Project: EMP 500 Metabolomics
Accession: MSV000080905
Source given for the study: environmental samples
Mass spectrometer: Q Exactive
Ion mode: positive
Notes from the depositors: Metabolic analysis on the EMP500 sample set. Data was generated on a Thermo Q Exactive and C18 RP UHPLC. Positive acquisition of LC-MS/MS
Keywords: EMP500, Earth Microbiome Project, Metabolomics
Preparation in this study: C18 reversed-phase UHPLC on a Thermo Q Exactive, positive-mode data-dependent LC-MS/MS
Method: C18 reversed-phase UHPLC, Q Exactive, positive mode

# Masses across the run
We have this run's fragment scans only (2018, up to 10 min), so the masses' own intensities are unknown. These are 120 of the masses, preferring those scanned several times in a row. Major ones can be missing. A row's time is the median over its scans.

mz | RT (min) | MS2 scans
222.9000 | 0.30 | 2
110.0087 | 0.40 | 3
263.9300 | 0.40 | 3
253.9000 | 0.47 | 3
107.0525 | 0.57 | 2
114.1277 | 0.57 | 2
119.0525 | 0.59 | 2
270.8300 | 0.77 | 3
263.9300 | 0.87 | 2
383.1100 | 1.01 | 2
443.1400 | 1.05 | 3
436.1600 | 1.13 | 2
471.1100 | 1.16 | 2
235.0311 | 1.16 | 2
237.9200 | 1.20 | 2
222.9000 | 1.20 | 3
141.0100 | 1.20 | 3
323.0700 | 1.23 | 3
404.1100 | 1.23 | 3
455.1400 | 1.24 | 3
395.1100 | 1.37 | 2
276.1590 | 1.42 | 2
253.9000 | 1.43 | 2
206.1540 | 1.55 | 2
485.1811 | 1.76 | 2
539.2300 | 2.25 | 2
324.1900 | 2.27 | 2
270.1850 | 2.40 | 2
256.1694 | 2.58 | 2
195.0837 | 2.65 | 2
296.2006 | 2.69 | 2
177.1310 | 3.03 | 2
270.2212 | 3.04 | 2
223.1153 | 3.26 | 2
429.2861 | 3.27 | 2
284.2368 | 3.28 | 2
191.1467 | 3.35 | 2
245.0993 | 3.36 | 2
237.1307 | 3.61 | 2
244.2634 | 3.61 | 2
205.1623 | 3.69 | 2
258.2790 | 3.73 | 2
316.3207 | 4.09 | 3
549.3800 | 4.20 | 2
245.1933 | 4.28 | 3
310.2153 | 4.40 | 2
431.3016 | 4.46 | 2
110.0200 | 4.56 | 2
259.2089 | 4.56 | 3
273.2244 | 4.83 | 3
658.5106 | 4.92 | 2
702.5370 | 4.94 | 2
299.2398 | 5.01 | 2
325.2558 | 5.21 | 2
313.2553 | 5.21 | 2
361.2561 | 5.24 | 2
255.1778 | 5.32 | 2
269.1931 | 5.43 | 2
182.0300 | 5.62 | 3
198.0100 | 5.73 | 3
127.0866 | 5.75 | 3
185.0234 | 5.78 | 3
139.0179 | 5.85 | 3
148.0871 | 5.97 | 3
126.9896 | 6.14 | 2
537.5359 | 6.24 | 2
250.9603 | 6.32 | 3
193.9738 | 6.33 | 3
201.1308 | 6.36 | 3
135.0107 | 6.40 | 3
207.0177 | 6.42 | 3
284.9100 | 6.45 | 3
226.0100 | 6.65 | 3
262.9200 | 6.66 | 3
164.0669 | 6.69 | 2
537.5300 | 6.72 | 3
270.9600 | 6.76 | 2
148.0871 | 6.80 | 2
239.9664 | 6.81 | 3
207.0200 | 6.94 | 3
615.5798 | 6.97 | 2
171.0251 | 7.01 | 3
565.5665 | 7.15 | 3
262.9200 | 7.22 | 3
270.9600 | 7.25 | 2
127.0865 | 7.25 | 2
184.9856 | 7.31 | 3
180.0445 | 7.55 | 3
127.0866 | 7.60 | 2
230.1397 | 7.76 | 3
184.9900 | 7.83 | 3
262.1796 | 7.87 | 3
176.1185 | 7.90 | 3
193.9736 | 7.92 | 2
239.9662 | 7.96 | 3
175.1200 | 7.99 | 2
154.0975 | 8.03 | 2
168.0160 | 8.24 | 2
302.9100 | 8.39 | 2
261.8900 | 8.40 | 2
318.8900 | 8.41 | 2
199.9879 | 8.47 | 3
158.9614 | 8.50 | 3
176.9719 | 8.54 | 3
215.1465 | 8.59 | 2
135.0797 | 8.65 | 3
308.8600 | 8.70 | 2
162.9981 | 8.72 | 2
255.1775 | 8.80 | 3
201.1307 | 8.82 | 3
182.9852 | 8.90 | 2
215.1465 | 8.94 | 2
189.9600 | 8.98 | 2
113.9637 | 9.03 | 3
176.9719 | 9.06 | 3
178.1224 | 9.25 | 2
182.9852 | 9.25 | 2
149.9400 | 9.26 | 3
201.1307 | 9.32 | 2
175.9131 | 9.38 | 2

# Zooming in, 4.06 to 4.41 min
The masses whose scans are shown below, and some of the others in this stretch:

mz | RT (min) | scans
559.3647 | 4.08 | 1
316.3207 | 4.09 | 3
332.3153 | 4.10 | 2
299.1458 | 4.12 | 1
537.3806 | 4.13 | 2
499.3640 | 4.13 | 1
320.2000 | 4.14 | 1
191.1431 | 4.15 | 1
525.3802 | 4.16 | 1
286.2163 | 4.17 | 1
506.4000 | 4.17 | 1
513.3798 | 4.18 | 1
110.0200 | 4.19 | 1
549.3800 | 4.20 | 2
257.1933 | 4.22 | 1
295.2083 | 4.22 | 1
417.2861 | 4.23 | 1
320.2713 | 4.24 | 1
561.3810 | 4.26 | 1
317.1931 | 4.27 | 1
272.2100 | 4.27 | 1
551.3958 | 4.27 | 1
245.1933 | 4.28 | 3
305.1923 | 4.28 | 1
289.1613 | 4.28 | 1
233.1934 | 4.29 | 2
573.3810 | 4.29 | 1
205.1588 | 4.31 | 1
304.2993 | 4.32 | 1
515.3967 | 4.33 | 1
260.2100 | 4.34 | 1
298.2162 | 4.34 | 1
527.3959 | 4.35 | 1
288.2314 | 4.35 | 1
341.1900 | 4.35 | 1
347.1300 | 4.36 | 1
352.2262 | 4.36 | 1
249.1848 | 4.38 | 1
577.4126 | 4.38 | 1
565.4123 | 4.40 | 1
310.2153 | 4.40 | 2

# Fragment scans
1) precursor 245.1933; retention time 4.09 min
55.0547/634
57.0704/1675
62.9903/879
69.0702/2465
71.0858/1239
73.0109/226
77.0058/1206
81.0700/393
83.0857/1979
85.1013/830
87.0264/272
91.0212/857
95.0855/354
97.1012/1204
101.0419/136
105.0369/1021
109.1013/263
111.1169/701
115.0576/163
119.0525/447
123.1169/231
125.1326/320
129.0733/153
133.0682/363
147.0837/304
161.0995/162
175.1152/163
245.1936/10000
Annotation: Likely formula C14H28OS ([M+H]+, ion C14H29OS+). (p = 0.80).
Peaks:
m/z 55.0547 C4H7+
m/z 57.0704 C4H9+
m/z 62.9903 CH3OS+
m/z 69.0702 C5H9+
m/z 71.0858 C5H11+
m/z 73.0109 C3H5S+
m/z 77.0058 C2H5OS+
m/z 81.0700 C6H9+
m/z 83.0857 C6H11+
m/z 85.1013 C6H13+
m/z 87.0264 C4H7S+
m/z 91.0212 C3H7OS+
m/z 95.0855 C7H11+
m/z 97.1012 C7H13+
m/z 101.0419 C5H9S+
m/z 105.0369 C4H9OS+
m/z 109.1013 C8H13+
m/z 111.1169 C8H15+
m/z 115.0576 C6H11S+
m/z 119.0525 C5H11OS+
m/z 123.1169 C9H15+
m/z 125.1326 C9H17+
m/z 129.0733 C7H13S+
m/z 133.0682 C6H13OS+
m/z 147.0837 C7H15OS+ (loss of C7H14)
m/z 161.0995 C8H17OS+ (loss of C6H12)
m/z 175.1152 C9H19OS+ (loss of C5H10)
m/z 245.1936 C14H29OS+ precursor

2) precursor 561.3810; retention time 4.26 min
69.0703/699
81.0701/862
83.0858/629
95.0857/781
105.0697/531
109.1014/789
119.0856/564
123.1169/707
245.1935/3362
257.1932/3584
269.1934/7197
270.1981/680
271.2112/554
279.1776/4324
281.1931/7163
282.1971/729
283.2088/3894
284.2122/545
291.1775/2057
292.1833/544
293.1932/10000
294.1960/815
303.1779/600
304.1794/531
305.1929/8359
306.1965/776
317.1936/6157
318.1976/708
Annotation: The ion at 281.1931 would be the monomer if this is a proton-bound dimer. Fragments with one fitting formula: 123.1169 C9H15+, 119.0856 C9H11+, 109.1014 C8H13+, 105.0697 C8H9+, 95.0857 C7H11+, 83.0858 C6H11+, 81.0701 C6H9+, 69.0703 C5H9+.

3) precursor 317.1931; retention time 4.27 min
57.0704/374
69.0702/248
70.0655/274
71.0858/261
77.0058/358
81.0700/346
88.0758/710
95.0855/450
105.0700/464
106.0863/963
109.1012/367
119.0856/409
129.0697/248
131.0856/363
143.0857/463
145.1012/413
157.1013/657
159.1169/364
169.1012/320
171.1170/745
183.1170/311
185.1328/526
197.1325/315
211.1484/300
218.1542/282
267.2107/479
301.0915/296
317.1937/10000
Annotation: Fragments with one fitting formula: 171.1170 C13H15+, 169.1012 C13H13+, 159.1169 C12H15+, 157.1013 C12H13+, 145.1012 C11H13+, 143.0857 C11H11+, 131.0856 C10H11+, 129.0697 C10H9+, 119.0856 C9H11+, 109.1012 C8H13+, 106.0863 C4H12NO2+, 105.0700 C8H9+, 95.0855 C7H11+, 88.0758 C4H10NO+, 81.0700 C6H9+, 71.0858 C5H11+, 70.0655 C4H8N+, 69.0702 C5H9+, 57.0704 C4H9+. Possible markers: 70.0655 (proline immonium).

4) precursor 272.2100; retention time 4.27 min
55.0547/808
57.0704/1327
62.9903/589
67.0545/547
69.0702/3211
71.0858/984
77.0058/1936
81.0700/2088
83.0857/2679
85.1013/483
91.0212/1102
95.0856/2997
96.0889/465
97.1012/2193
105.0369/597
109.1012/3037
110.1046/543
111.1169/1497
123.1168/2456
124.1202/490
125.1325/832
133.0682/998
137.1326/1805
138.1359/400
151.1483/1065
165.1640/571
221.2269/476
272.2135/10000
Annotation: Fragments with one fitting formula: 165.1640 C12H21+, 151.1483 C11H19+, 137.1326 C10H17+, 125.1325 C9H17+, 123.1168 C9H15+, 111.1169 C8H15+, 109.1012 C8H13+, 97.1012 C7H13+, 95.0856 C7H11+, 85.1013 C6H13+, 83.0857 C6H11+, 81.0700 C6H9+, 71.0858 C5H11+, 69.0702 C5H9+, 67.0545 C5H7+, 57.0704 C4H9+, 55.0547 C4H7+.

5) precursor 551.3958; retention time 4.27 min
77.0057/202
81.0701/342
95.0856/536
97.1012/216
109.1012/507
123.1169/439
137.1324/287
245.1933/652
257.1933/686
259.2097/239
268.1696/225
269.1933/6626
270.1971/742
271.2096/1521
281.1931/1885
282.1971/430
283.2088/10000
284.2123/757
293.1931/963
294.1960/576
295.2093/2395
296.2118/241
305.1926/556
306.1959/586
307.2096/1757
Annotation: Fragments with one fitting formula: 109.1012 C8H13+, 95.0856 C7H11+.

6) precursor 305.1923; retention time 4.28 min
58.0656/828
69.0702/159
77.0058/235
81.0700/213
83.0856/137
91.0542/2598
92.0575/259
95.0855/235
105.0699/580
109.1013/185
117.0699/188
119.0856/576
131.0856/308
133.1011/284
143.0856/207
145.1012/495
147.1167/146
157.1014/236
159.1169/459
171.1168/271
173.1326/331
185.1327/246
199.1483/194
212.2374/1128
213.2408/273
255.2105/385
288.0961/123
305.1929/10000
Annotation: Fragments with one fitting formula: 173.1326 C13H17+, 171.1168 C13H15+, 159.1169 C12H15+, 157.1014 C12H13+, 147.1167 C11H15+, 145.1012 C11H13+, 143.0856 C11H11+, 133.1011 C10H13+, 131.0856 C10H11+, 119.0856 C9H11+, 117.0699 C9H9+, 109.1013 C8H13+, 105.0699 C8H9+, 95.0855 C7H11+, 91.0542 C7H7+, 83.0856 C6H11+, 81.0700 C6H9+, 69.0702 C5H9+, 58.0656 C3H8N+. Possible markers: 91.0542 (benzyl or tropylium).

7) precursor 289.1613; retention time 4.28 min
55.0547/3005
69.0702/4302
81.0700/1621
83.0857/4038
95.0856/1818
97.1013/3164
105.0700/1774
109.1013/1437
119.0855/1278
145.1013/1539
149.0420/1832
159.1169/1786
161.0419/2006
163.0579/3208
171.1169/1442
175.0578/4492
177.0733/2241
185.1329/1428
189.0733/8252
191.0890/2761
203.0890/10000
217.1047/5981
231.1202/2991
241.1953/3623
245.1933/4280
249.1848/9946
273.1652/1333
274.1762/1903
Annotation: Fragments with one fitting formula: 171.1169 C13H15+, 159.1169 C12H15+, 145.1013 C11H13+, 119.0855 C9H11+, 109.1013 C8H13+, 105.0700 C8H9+, 97.1013 C7H13+, 95.0856 C7H11+, 83.0857 C6H11+, 81.0700 C6H9+, 69.0702 C5H9+, 55.0547 C4H7+.

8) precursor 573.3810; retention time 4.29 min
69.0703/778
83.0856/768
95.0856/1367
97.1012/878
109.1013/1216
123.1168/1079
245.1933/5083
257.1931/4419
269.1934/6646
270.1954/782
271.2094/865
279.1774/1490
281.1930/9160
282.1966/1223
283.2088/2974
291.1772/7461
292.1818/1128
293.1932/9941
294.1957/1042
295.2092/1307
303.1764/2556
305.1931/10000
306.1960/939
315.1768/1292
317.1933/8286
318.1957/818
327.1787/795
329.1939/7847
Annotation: Fragments with one fitting formula: 123.1168 C9H15+, 109.1013 C8H13+, 97.1012 C7H13+, 95.0856 C7H11+, 83.0856 C6H11+, 69.0703 C5H9+.

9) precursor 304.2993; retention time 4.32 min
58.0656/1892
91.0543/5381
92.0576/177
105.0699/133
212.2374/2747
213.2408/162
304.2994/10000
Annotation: [M]+ of C21H38N; a weak lead is Benzododecinium, CCCCCCCCCCCC[N+](C)(C)Cc1ccccc1 or something close to it. (p = 0.70). Likely class: Benzene and substituted derivatives.
Peaks:
m/z 58.0656 C3H8N+
m/z 91.0543 C7H7+
m/z 212.2374 C14H30N+ (loss of C7H8)
m/z 304.2994 C21H38N+ precursor

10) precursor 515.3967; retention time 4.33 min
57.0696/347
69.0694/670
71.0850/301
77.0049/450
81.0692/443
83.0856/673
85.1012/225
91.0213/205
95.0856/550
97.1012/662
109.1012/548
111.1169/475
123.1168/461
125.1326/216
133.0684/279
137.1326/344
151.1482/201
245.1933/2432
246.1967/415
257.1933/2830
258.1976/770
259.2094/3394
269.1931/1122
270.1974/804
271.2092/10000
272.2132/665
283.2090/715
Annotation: Fragments with one fitting formula: 109.1012 C8H13+, 97.1012 C7H13+, 95.0856 C7H11+, 83.0856 C6H11+, 69.0694 C5H9+.

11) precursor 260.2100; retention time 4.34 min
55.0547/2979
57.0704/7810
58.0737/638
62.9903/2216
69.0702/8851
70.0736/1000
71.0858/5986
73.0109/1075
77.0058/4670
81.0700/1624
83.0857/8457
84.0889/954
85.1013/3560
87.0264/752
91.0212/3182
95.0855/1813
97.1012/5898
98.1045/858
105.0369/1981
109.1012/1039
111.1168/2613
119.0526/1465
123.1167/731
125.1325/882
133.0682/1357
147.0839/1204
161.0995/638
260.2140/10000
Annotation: Fragments with one fitting formula: 125.1325 C9H17+, 123.1167 C9H15+, 111.1168 C8H15+, 109.1012 C8H13+, 97.1012 C7H13+, 95.0855 C7H11+, 85.1013 C6H13+, 83.0857 C6H11+, 81.0700 C6H9+, 71.0858 C5H11+, 69.0702 C5H9+, 57.0704 C4H9+, 55.0547 C4H7+.

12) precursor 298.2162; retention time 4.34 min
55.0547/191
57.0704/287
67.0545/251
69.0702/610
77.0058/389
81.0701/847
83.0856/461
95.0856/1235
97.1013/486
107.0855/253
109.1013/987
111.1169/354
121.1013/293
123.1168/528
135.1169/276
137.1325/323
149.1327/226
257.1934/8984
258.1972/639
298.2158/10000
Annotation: Composition C20H28NO+; not identified further.

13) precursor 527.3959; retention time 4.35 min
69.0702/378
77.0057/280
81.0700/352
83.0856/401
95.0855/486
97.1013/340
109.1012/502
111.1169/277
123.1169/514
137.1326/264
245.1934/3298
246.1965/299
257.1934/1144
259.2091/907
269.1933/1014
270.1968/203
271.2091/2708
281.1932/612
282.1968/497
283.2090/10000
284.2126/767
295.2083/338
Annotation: Fragments with one fitting formula: 123.1169 C9H15+, 109.1012 C8H13+.

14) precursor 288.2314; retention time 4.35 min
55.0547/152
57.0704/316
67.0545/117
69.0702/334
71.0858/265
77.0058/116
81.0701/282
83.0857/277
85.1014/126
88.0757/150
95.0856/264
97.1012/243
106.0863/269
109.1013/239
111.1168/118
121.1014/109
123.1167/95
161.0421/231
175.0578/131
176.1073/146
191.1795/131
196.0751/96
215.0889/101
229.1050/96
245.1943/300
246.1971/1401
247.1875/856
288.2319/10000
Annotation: Best ion formula, uncertain: C19H30NO+. May be an in-source fragment. (p = 0.54).
Peaks:
m/z 55.0547 C4H7+
m/z 57.0704 C4H9+
m/z 67.0545 C5H7+
m/z 69.0702 C5H9+
m/z 71.0858 C5H11+
m/z 81.0701 C6H9+
m/z 83.0857 C6H11+
m/z 85.1014 C6H13+
m/z 88.0757 C4H10NO+
m/z 95.0856 C7H11+
m/z 97.1012 C7H13+
m/z 109.1013 C8H13+
m/z 111.1168 C8H15+
m/z 121.1014 C9H13+
m/z 123.1167 C9H15+
m/z 176.1073 C11H14NO+
m/z 191.1795 C14H23+ (loss of C5H7NO)
m/z 246.1971 C17H26O+•
m/z 288.2319 C19H30NO+ precursor

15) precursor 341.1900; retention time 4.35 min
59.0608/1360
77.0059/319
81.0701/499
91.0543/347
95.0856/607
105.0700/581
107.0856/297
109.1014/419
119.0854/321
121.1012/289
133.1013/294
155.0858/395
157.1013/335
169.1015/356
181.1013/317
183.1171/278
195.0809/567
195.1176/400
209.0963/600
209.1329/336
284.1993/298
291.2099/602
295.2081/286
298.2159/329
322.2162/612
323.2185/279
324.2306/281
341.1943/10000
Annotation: Fragments with one fitting formula: 169.1015 C13H13+, 157.1013 C12H13+, 155.0858 C12H11+, 133.1013 C10H13+, 121.1012 C9H13+, 119.0854 C9H11+, 109.1014 C8H13+, 107.0856 C8H11+, 105.0700 C8H9+, 95.0856 C7H11+, 91.0543 C7H7+, 81.0701 C6H9+, 59.0608 C2H7N2+. Possible markers: 91.0543 (benzyl or tropylium).

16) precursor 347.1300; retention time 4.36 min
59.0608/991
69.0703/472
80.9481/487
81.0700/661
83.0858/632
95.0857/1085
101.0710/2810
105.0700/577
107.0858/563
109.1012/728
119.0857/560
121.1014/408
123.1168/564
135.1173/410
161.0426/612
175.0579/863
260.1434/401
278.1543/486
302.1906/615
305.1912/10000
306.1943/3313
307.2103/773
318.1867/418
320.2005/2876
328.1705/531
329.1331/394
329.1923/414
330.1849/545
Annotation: Fragments with one fitting formula: 123.1168 C9H15+, 119.0857 C9H11+, 109.1012 C8H13+, 107.0858 C8H11+, 105.0700 C8H9+, 101.0710 C4H9N2O+, 95.0857 C7H11+, 83.0858 C6H11+, 81.0700 C6H9+, 59.0608 C2H7N2+.

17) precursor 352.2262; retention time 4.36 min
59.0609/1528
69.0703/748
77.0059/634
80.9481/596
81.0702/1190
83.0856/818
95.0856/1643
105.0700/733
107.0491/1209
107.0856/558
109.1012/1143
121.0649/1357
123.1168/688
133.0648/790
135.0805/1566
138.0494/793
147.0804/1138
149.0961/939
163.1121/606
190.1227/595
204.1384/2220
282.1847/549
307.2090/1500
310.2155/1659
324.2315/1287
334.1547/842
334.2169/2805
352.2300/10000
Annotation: Mass differences fit H2O to 334.2169, CO to 324.2315, C2H2O to 310.2155. Fragments with one fitting formula: 163.1121 C11H15O+, 149.0961 C10H13O+, 135.0805 C9H11O+, 123.1168 C9H15+, 121.0649 C8H9O+, 109.1012 C8H13+, 107.0856 C8H11+, 107.0491 C7H7O+, 105.0700 C8H9+, 95.0856 C7H11+, 83.0856 C6H11+, 81.0702 C6H9+, 69.0703 C5H9+, 59.0609 C2H7N2+.

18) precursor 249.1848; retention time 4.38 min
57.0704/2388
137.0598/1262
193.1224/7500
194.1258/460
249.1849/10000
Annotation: Likely 3',5'-Bis(tert-butyl)-4'-hydroxyacetophenone, CC(=O)c1cc(C(C)(C)C)c(O)c(C(C)(C)C)c1 (C16H24O2, [M+H]+). (p = 0.76).
Structure candidates for C16H24O2 [M+H]+, most likely first:
3',5'-Bis(tert-butyl)-4'-hydroxyacetophenone, CC(=O)c1cc(C(C)(C)C)c(O)c(C(C)(C)C)c1 0.76
1-(3,5-ditert-butyl-2-hydroxyphenyl)ethanone, CC(=O)c1cc(C(C)(C)C)cc(C(C)(C)C)c1O 0.03
7-tert-butyl-2,2,8-trimethyl-3,4-dihydrochromen-6-ol, Cc1c2c(cc(O)c1C(C)(C)C)CCC(C)(C)O2 0.03
other 0.18
Peaks:
m/z 57.0704 C4H9+ (*C(C)(C)C)
m/z 137.0598 C8H9O2+
m/z 193.1224 C12H17O2+ (*c1cc(C(C)=O)cc(C(C)(C)C)c1O)
m/z 249.1849 C16H25O2+ precursor

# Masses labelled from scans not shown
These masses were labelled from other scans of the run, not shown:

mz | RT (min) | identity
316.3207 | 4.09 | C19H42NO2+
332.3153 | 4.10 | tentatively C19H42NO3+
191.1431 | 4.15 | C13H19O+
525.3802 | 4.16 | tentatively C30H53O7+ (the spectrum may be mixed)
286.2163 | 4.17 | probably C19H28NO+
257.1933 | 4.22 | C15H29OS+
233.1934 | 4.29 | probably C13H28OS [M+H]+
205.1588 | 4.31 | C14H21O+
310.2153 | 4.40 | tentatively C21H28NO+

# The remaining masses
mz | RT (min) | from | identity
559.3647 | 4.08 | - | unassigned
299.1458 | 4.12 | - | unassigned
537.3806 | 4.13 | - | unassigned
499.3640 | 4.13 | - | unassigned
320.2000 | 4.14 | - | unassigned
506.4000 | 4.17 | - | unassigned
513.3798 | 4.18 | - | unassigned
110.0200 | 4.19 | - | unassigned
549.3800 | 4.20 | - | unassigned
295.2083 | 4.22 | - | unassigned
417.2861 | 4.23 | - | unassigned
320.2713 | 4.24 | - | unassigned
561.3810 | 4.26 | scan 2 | unassigned
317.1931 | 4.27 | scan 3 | unassigned
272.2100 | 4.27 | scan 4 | unassigned
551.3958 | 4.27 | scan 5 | unassigned
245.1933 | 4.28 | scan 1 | probably C14H28OS [M+H]+
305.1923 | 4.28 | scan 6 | unassigned
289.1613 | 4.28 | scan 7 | unassigned
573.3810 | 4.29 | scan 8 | unassigned
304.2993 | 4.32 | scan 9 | tentatively Benzododecinium or an isomer, C21H38N [M]+, usually a lab contaminant
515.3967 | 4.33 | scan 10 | unassigned
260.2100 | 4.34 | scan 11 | unassigned
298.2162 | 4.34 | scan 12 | probably C20H28NO+
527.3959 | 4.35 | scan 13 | unassigned
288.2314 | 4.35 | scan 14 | tentatively C19H30NO+
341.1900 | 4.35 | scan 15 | unassigned
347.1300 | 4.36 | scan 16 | unassigned
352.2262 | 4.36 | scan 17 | unassigned
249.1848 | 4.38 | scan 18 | likely 3',5'-Bis(tert-butyl)-4'-hydroxyacetophenone, C16H24O2 [M+H]+, usually a lab contaminant
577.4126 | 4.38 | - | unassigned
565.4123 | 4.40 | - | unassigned